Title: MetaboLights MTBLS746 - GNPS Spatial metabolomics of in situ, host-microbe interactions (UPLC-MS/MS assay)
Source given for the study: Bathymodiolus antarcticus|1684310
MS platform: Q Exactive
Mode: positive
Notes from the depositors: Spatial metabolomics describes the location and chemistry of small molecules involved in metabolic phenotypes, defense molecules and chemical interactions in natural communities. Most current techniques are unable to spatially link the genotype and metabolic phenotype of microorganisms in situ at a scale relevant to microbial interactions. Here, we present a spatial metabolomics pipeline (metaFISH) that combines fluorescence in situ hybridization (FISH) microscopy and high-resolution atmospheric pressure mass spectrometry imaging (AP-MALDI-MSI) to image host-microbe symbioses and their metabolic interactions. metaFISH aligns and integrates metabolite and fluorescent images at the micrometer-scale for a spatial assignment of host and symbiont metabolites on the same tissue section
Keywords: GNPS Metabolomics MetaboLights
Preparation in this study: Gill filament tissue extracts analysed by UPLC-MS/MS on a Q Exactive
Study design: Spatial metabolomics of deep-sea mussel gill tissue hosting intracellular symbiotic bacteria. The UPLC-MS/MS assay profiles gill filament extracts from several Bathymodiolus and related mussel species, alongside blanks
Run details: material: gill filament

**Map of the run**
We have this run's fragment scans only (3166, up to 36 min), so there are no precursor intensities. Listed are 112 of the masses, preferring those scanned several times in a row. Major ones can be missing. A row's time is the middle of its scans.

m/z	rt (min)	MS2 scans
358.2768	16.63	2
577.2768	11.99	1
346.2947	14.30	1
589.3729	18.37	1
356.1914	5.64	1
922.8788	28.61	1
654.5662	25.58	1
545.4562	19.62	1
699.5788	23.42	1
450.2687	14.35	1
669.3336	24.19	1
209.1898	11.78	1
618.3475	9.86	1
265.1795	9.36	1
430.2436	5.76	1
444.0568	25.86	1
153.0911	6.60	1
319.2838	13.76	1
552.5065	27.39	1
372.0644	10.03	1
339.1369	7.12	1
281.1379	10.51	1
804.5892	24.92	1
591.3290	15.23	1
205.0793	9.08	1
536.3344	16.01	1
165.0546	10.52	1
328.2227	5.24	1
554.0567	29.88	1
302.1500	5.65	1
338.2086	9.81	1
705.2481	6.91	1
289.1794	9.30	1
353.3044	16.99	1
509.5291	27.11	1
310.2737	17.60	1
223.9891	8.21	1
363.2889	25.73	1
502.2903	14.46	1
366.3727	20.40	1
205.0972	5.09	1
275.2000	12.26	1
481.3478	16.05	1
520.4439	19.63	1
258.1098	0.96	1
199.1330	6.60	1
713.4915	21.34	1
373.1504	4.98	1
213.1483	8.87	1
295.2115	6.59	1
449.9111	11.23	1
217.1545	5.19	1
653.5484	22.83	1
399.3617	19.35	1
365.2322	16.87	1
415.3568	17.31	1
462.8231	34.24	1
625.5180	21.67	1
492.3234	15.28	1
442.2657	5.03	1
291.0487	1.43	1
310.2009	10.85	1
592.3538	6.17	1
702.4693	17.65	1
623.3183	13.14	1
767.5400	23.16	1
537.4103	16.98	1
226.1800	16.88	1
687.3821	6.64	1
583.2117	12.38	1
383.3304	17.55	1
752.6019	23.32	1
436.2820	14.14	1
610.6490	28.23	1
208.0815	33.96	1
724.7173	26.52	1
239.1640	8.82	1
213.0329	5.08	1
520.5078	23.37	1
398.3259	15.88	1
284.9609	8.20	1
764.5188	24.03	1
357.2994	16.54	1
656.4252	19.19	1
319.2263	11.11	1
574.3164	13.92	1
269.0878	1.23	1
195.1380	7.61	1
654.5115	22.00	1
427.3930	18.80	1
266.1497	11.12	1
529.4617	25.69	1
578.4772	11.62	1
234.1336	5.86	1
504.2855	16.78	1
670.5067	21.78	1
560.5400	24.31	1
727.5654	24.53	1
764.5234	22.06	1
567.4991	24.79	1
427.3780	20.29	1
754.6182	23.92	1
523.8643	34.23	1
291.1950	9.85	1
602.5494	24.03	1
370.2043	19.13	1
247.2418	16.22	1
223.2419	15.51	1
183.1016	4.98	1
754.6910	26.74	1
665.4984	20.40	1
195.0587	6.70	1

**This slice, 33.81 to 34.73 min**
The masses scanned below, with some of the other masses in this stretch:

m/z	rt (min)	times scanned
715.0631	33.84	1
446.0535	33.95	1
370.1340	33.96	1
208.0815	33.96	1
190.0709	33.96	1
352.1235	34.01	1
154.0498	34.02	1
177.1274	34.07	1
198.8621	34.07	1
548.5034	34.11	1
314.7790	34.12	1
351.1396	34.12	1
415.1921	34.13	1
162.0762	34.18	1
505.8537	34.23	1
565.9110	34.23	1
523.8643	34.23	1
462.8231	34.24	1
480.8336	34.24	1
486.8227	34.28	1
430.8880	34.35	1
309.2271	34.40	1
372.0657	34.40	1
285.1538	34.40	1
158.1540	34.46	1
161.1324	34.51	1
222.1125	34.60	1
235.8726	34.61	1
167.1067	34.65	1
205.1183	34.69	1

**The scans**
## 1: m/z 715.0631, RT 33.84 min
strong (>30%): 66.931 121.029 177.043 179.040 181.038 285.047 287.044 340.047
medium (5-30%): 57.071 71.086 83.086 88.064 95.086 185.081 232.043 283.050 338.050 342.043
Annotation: Small ions: 95.086 C7H11+, 83.086 C6H11+, 71.086 C5H11+. Formula: undetermined. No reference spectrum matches.

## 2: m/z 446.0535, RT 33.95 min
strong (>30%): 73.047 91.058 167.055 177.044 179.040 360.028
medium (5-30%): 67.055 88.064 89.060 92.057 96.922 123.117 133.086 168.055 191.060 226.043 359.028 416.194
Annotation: Small ions: 133.086 C6H13O3+, 123.117 C9H15+, 89.060 C4H9O2+, 67.055 C5H7+. Formula: undetermined. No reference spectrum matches.

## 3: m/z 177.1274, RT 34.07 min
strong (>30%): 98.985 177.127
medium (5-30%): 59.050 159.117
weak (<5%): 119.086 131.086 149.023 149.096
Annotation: The ion is C12H17O+.

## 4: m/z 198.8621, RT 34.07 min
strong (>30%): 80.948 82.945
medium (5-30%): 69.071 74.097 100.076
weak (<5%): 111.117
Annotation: Formula: undetermined. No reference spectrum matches.

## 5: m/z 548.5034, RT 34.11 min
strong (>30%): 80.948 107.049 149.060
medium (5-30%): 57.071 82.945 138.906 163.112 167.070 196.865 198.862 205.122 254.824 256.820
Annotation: Likely Irganox 1076, CCCCCCCCCCCCCCCCCCOC(=O)CCc1cc(C(C)(C)C)c(O)c(C(C)(C)C)c1 or a close isomer (C35H62O3, [M+NH4]+). Likely class: Fatty Acyls.
Annotated peaks:
- 57.071: C4H9+
- 107.049: C7H7O+
- 149.060: C9H9O2+
- 163.112: C11H15O+
- 167.070: C9H11O3+
- 205.122: C13H17O2+

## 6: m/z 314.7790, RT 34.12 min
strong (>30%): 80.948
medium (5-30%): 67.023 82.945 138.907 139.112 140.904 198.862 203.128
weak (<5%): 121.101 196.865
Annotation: Likely inorganic or metal-containing ion. A better scan would help confirm this.

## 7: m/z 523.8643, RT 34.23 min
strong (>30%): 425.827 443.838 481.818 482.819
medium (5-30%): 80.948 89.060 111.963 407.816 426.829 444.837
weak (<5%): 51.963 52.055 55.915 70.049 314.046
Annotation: Likely inorganic or metal-containing ion.

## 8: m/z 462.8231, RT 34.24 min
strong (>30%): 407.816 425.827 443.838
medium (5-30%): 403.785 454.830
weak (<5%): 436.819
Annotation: Likely inorganic or metal-containing ion.

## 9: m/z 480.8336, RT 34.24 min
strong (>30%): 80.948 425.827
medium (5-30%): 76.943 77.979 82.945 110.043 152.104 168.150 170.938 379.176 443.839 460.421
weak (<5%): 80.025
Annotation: Likely inorganic or metal-containing ion.

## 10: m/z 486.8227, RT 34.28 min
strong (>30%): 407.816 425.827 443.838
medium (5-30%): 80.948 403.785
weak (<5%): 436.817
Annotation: Likely inorganic or metal-containing ion.

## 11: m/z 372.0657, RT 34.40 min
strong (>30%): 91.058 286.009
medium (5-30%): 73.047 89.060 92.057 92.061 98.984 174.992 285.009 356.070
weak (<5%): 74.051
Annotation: Small ions: 89.060 C4H9O2+. Ranked ion formulas (unconfirmed): C15H19NO6PS+ 0.12. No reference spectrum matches.

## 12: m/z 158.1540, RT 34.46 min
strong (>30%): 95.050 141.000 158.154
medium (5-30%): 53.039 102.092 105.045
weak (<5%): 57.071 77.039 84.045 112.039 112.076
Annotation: C9H20NO+; most likely C9H19NO as [M+H]+. No structure assigned.

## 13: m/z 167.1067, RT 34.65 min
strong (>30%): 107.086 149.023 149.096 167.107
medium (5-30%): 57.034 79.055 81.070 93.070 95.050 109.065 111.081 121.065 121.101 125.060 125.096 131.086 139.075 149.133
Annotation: C10H15O2+; most likely C10H14O2 as [M+H]+. No structure assigned.
Annotated peaks:
- 57.034: C3H5O+
- 79.055: C6H7+ (C4H8O2 lost)
- 81.070: C6H9+ (C4H6O2 lost)
- 93.070: C7H9+ (C3H6O2 lost)
- 95.050: C6H7O+ (C4H8O lost)
- 107.086: C8H11+ (C2H4O2 lost)
- 109.065: C7H9O+ (C3H6O lost)
- 111.081: C7H11O+ (C3H4O lost)
- 121.065: C8H9O+ (C2H6O lost)
- 121.101: C9H13+ (CH2O2 lost)
- 125.060: C7H9O2+ (C3H6 lost)
- 125.096: C8H13O+ (C2H2O lost)
- 131.086: C10H11+ (2 H2O lost)
- 139.075: C8H11O2+ (C2H4 lost)
- 149.096: C10H13O+ (H2O lost)
- 167.107: C10H15O2+ (precursor)

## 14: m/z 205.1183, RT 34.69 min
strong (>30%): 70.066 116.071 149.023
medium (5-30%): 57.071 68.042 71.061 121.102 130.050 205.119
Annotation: C8H17N2O4+; most likely C8H16N2O4 as [M+H]+. No structure assigned. Likely class: Carboxylic acids and derivatives.
Annotated peaks:
- 57.071: C4H9+
- 70.066: C4H8N+
- 71.061: C3H7N2+
- 116.071: C5H10NO2+ (C3H7NO2 lost)
- 130.050: C5H8NO3+ (C3H9NO lost)
- 205.119: C8H17N2O4+ (precursor)

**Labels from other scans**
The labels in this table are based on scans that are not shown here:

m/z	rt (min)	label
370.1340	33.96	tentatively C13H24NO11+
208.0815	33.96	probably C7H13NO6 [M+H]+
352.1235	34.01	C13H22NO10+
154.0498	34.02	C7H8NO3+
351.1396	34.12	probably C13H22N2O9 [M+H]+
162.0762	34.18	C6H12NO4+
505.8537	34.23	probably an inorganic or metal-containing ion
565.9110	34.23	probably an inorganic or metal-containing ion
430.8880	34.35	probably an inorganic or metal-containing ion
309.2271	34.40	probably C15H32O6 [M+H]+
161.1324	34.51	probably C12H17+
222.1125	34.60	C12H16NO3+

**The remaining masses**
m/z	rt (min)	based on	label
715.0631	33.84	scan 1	unknown
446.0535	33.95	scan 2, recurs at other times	unknown (perhaps background, or a peak's tail)
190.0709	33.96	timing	probably [M+H-H2O]+ of the molecule that gives 208.0815 (C7H13NO6)
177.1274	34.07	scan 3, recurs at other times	probably C12H17O+ (perhaps background, or a peak's tail)
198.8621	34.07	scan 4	unknown
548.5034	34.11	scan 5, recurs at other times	likely Irganox 1076 or an isomer, C35H62O3 [M+NH4]+, usually a lab contaminant (perhaps background, or a peak's tail)
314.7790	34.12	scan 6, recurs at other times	probably an inorganic or metal-containing ion (perhaps background, or a peak's tail)
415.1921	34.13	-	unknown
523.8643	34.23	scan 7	probably an inorganic or metal-containing ion
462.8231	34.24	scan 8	probably an inorganic or metal-containing ion
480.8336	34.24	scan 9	probably an inorganic or metal-containing ion
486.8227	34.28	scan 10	probably an inorganic or metal-containing ion
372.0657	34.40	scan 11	unknown
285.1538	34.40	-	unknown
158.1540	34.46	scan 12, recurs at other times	probably C9H19NO [M+H]+ (perhaps background, or a peak's tail)
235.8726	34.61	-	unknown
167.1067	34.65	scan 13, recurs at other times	probably C10H14O2 [M+H]+ (perhaps background, or a peak's tail)
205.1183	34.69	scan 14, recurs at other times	probably C8H16N2O4 [M+H]+ (perhaps background, or a peak's tail)

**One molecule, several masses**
- At 33.96 min, 2 masses probably come from one molecule, C7H13NO6: 208.0815 [M+H]+ and 190.0709 [M+H-H2O]+.